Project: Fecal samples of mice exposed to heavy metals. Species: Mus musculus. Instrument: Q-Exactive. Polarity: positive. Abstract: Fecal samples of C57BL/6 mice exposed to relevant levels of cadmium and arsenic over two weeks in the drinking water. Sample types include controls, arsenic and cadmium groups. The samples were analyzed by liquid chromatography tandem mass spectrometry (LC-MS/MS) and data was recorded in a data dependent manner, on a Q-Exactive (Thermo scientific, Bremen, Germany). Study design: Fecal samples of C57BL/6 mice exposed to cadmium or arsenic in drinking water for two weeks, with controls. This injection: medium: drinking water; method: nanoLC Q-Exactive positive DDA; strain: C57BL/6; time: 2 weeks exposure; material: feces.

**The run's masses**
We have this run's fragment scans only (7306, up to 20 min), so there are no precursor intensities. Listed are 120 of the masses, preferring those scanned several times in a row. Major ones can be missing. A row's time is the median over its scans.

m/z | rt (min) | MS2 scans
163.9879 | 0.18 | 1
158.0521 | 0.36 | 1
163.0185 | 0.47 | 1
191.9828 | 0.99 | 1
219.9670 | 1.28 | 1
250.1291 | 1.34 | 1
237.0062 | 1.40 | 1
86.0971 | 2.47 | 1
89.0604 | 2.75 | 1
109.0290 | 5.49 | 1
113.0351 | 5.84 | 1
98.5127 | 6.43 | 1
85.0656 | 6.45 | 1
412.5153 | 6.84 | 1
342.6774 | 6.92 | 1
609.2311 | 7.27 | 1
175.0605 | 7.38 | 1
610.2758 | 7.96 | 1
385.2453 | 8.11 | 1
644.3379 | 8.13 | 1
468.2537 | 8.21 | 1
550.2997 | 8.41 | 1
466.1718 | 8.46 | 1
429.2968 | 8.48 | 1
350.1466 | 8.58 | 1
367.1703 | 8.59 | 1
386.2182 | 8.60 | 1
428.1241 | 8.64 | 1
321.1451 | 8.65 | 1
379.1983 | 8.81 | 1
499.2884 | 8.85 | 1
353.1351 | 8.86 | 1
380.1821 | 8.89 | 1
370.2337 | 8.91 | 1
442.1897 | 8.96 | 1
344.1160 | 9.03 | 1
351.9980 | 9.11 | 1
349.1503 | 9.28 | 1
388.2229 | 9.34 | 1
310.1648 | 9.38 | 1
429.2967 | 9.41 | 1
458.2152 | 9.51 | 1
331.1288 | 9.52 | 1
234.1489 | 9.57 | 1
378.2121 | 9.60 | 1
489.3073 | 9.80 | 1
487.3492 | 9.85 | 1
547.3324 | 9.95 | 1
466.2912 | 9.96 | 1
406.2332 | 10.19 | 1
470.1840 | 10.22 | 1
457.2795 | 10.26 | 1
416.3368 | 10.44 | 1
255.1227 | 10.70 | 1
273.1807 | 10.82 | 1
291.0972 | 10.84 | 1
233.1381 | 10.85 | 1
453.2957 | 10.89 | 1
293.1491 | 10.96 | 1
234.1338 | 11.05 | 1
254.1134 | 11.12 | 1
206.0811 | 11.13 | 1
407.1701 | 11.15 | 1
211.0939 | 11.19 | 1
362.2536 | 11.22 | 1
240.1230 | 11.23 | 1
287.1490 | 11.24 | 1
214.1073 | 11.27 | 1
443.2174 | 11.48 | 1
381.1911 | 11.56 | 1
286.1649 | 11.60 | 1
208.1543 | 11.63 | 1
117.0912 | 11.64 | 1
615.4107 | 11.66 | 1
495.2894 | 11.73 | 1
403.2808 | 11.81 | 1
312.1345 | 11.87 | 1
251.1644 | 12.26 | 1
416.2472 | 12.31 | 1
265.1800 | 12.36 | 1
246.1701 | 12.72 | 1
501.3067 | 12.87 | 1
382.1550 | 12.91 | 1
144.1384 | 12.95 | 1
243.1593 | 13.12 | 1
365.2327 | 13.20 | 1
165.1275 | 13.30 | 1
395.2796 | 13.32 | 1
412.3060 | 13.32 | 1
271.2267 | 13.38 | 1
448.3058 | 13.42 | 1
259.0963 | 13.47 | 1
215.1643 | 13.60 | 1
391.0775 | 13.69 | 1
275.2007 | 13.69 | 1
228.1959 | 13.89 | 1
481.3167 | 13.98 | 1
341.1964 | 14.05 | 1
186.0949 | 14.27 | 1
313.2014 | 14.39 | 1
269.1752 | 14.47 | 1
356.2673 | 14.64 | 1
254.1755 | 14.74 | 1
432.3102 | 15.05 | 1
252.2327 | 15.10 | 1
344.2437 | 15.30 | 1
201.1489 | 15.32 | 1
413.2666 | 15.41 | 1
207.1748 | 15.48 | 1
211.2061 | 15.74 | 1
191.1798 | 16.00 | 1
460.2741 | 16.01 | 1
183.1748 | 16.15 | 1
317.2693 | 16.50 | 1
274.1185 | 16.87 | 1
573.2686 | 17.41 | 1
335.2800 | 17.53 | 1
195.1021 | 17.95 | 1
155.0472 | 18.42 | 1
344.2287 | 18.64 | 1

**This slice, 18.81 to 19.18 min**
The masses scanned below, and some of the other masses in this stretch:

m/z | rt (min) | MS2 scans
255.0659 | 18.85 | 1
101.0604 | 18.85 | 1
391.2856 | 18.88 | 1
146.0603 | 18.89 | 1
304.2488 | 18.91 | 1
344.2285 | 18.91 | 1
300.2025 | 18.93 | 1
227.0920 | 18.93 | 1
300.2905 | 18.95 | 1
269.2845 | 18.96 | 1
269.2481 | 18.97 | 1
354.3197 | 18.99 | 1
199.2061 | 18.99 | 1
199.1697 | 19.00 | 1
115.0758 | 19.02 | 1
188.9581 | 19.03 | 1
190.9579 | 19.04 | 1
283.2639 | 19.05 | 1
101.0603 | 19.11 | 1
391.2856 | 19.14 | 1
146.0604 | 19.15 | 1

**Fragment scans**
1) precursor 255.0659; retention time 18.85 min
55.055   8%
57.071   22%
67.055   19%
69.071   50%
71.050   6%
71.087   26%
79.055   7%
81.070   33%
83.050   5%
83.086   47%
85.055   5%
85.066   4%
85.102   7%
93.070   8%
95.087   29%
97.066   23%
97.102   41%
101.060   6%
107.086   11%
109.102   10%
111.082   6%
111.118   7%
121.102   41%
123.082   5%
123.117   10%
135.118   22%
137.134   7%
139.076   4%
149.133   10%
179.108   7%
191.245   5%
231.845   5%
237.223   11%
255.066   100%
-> Low-mass fragments fit 111.082 C7H11O+, 101.060 C5H9O2+, 97.066 C6H9O+, 85.102 C6H13+, 85.066 C5H9O+, 83.050 C5H7O+, 71.087 C5H11+, 71.050 C4H7O+, 69.071 C5H9+, 67.055 C5H7+, 57.071 C4H9+, 55.055 C4H7+.

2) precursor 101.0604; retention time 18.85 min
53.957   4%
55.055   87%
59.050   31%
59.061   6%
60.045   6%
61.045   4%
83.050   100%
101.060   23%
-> Composition C5H9O2+; not identified further.
Annotated peaks:
55.055 = C4H7+
59.050 = C3H7O+
83.050 = C5H7O+
101.060 = C5H9O2+ precursor

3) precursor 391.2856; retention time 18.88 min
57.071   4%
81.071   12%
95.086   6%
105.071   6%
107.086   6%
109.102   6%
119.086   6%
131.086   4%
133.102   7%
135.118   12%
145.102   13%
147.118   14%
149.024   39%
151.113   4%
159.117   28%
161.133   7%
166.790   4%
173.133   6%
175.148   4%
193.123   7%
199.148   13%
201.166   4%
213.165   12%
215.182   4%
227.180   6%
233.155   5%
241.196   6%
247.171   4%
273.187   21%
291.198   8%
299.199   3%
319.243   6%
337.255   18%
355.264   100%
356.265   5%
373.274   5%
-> Composition C24H39O4+; not identified further. Likely class: Steroids and steroid derivatives.
Annotated peaks:
81.071 = C6H9+
95.086 = C7H11+
105.071 = C8H9+
107.086 = C8H11+
109.102 = C8H13+
119.086 = C9H11+
133.102 = C10H13+
135.118 = C10H15+
145.102 = C11H13+
147.118 = C11H15+
149.024 = C8H5O3+
159.117 = C12H15+
161.133 = C12H17+
173.133 = C13H17+
193.123 = C12H17O2+
199.148 = C15H19+
213.165 = C16H21+
227.180 = C17H23+
233.155 = C15H21O2+
241.196 = C18H25+
247.171 = C16H23O2+
273.187 = C18H25O2+
291.198 = C18H27O3+
319.243 = C24H31+
337.255 = C24H33O+
355.264 = C24H35O2+
373.274 = C24H37O3+

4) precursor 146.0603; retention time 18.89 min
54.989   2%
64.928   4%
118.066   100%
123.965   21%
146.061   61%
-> Composition C9H8NO+; not identified further.
Annotated peaks:
118.066 = C8H8N+
146.061 = C9H8NO+ precursor

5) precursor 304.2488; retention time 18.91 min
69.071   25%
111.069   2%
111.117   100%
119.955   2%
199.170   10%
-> Likely 2,2,4-Trimethyl-1,3-pentadienol diisobutyrate, CC(C)C(=O)OCC(C)(C)C(OC(=O)C(C)C)C(C)C (C16H30O4, [M+NH4]+).
Candidates for C16H30O4 [M+NH4]+, with the chance of each:
2,2,4-Trimethyl-1,3-pentadienol diisobutyrate, CC(C)C(=O)OCC(C)(C)C(OC(=O)C(C)C)C(C)C, p=0.90
other, p=0.10
Annotated peaks:
69.071 = C5H9+
111.117 = C8H15+
199.170 = C12H23O2+

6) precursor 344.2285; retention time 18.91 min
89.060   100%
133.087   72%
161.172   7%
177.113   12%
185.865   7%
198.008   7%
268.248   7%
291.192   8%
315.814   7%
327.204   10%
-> Best structure, with high confidence: heptaethylene glycol, OCCOCCOCCOCCOCCOCCOCCO (C14H30O8, [M+NH4]+).
Candidates for C14H30O8 [M+NH4]+, with the chance of each:
heptaethylene glycol, OCCOCCOCCOCCOCCOCCOCCO, p=0.93
other, p=0.07
Annotated peaks:
89.060 = C4H9O2+ (*CCOCCO)
133.087 = C6H13O3+ (*CCOCCOCCO)
177.113 = C8H17O4+ (*CCOCCOCCOCCO)
327.204 = C14H31O8+

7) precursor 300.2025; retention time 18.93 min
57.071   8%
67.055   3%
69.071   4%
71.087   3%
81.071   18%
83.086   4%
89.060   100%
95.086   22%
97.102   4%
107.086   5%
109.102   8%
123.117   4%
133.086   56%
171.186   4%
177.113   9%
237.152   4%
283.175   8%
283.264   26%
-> Best structure, with high confidence: Hexaethylene glycol, OCCOCCOCCOCCOCCOCCO (C12H26O7, [M+NH4]+). Likely class: Organooxygen compounds.
Candidates for C12H26O7 [M+NH4]+, with the chance of each:
Hexaethylene glycol, OCCOCCOCCOCCOCCOCCO, p=0.90
other, p=0.10
Annotated peaks:
57.071 = C4H9+
69.071 = C5H9+
81.071 = C6H9+
89.060 = C4H9O2+ (*CCOCCO)
95.086 = C7H11+
97.102 = C7H13+
107.086 = C8H11+
109.102 = C8H13+
123.117 = C9H15+
133.086 = C6H13O3+ (*CCOCCOCCO)
283.175 = C12H27O7+

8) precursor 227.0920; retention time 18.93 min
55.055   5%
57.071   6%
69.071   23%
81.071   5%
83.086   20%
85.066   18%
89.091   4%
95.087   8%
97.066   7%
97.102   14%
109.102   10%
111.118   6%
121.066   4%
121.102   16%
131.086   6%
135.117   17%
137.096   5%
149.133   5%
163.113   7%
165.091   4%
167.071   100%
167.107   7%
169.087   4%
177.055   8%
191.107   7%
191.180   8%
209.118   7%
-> Likely formula C11H14O5 ([M+H]+, ion C11H15O5+).
Annotated peaks:
55.055 = C4H7+
57.071 = C4H9+
69.071 = C5H9+
81.071 = C6H9+
83.086 = C6H11+
85.066 = C5H9O+
95.087 = C7H11+
97.066 = C6H9O+
97.102 = C7H13+
109.102 = C8H13+
111.118 = C8H15+
121.066 = C8H9O+
121.102 = C9H13+
131.086 = C10H11+
137.096 = C9H13O+
167.071 = C9H11O3+
169.087 = C9H13O3+
177.055 = C10H9O3+

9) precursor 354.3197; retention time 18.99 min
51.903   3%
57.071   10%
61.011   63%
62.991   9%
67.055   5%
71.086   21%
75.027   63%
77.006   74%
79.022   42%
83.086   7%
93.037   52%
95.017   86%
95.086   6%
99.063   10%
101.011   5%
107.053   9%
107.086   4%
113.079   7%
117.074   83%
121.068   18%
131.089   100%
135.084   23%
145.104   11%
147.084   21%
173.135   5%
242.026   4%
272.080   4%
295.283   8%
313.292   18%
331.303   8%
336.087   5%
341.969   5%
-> Low-mass fragments fit 95.086 C7H11+, 83.086 C6H11+, 71.086 C5H11+, 67.055 C5H7+, 57.071 C4H9+.

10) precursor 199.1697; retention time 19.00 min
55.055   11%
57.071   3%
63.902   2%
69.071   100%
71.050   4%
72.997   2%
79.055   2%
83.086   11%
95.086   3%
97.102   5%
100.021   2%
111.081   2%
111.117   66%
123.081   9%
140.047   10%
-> Likely formula C12H22O2 ([M+H]+, ion C12H23O2+).
Annotated peaks:
55.055 = C4H7+
69.071 = C5H9+
71.050 = C4H7O+
83.086 = C6H11+
97.102 = C7H13+
111.117 = C8H15+

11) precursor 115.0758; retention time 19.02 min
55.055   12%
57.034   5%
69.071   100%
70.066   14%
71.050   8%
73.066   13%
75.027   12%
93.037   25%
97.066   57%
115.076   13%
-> Formula only (level 4): C6H10O2, [M+H]+.
Annotated peaks:
55.055 = C4H7+
57.034 = C3H5O+
69.071 = C5H9+
71.050 = C4H7O+
73.066 = C4H9O+
97.066 = C6H9O+
115.076 = C6H11O2+ precursor

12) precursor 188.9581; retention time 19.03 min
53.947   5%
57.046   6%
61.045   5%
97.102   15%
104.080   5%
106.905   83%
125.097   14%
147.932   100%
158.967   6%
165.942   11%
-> Reads as inorganic or metal-containing ion.

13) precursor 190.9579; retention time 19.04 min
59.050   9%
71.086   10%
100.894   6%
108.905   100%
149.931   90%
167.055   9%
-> No confident match or formula.

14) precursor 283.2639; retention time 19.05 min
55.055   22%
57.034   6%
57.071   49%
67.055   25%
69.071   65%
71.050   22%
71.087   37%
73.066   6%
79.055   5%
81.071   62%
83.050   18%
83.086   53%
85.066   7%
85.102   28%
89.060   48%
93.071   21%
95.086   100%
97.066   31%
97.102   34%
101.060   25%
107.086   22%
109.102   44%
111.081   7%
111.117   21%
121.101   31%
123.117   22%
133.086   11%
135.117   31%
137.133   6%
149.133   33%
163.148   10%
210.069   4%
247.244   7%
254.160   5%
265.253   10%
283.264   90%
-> Likely formula C18H34O2 ([M+H]+, ion C18H35O2+).
Annotated peaks:
55.055 = C4H7+
57.034 = C3H5O+
57.071 = C4H9+
67.055 = C5H7+
69.071 = C5H9+
71.050 = C4H7O+
71.087 = C5H11+
73.066 = C4H9O+
79.055 = C6H7+
81.071 = C6H9+
83.050 = C5H7O+
83.086 = C6H11+
85.066 = C5H9O+
85.102 = C6H13+
93.071 = C7H9+
95.086 = C7H11+
97.066 = C6H9O+
97.102 = C7H13+
101.060 = C5H9O2+
107.086 = C8H11+
109.102 = C8H13+
111.081 = C7H11O+
111.117 = C8H15+
121.101 = C9H13+
123.117 = C9H15+
135.117 = C10H15+
137.133 = C10H17+
149.133 = C11H17+
247.244 = C18H31+
265.253 = C18H33O+
283.264 = C18H35O2+ precursor

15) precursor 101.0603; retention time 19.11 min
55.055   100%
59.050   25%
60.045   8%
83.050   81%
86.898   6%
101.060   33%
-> Likely formula C5H8O2 ([M+H]+, ion C5H9O2+). Likely class: Lactones.
Candidates for C5H8O2 [M+H]+, with the chance of each:
Gamma-Valerolactone, CC1CCC(=O)O1, p=0.27
4-ethyloxetan-2-one, CCC1CC(=O)O1, p=0.04
5-valerolactone, O=C1CCCCO1, p=0.04
pent-2-enoic acid, CCC=CC(=O)O, p=0.04
other, p=0.61
Annotated peaks:
55.055 = C4H7+
59.050 = C3H7O+
83.050 = C5H7O+
101.060 = C5H9O2+ precursor

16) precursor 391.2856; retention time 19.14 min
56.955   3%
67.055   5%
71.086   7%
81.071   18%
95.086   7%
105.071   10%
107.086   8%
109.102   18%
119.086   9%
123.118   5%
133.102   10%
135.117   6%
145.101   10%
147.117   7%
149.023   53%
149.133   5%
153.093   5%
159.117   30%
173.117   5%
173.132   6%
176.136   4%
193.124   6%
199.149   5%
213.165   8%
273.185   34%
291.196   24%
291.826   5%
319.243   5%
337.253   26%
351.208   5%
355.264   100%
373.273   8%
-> Composition C24H39O4+; not identified further.
Annotated peaks:
67.055 = C5H7+
71.086 = C5H11+
81.071 = C6H9+
95.086 = C7H11+
105.071 = C8H9+
107.086 = C8H11+
109.102 = C8H13+
119.086 = C9H11+
123.118 = C9H15+
133.102 = C10H13+
135.117 = C10H15+
145.101 = C11H13+
147.117 = C11H15+
149.023 = C8H5O3+
149.133 = C11H17+
153.093 = C9H13O2+
159.117 = C12H15+
173.117 = C9H17O3+
193.124 = C12H17O2+
199.149 = C15H19+
213.165 = C16H21+
273.185 = C18H25O2+
291.196 = C18H27O3+
319.243 = C24H31+
337.253 = C24H33O+
355.264 = C24H35O2+

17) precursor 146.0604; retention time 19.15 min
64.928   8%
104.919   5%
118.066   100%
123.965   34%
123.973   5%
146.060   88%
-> Composition C9H8NO+; not identified further. A better scan would help confirm this.
Annotated peaks:
118.066 = C8H8N+
146.060 = C9H8NO+ precursor

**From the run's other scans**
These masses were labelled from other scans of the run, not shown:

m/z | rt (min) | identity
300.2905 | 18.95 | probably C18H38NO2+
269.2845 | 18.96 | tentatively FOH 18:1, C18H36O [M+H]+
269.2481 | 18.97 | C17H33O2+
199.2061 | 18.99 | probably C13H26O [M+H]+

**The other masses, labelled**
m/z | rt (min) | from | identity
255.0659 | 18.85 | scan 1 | unlabelled
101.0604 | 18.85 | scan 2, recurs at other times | C5H9O2+ (perhaps background, or a peak's tail)
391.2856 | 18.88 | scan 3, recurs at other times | C24H39O4+ (perhaps background, or a peak's tail)
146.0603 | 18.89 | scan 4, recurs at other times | C9H8NO+ (perhaps background, or a peak's tail)
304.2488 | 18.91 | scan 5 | likely 2,2,4-Trimethyl-1,3-pentadienol diisobutyrate, C16H30O4 [M+NH4]+, usually a lab contaminant
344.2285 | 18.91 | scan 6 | heptaethylene glycol, C14H30O8 [M+NH4]+, usually a lab contaminant
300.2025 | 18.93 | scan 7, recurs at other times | Hexaethylene glycol, C12H26O7 [M+NH4]+, usually a lab contaminant (perhaps background, or a peak's tail)
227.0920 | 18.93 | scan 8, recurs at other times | probably C11H14O5 [M+H]+ (perhaps background, or a peak's tail)
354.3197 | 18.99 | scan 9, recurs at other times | unlabelled (perhaps background, or a peak's tail)
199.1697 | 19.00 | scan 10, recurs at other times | probably C12H22O2 [M+H]+ (perhaps background, or a peak's tail)
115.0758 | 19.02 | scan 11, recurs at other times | probably C6H10O2 [M+H]+ (perhaps background, or a peak's tail)
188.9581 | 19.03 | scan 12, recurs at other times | probably an inorganic or metal-containing ion (perhaps background, or a peak's tail)
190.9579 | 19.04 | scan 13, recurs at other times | unlabelled (perhaps background, or a peak's tail)
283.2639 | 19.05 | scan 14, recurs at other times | probably C18H34O2 [M+H]+ (perhaps background, or a peak's tail)
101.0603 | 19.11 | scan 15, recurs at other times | probably C5H8O2 [M+H]+ (perhaps background, or a peak's tail)
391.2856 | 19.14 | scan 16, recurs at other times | C24H39O4+ (perhaps background, or a peak's tail)
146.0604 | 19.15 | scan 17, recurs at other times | probably C9H8NO+ (perhaps background, or a peak's tail)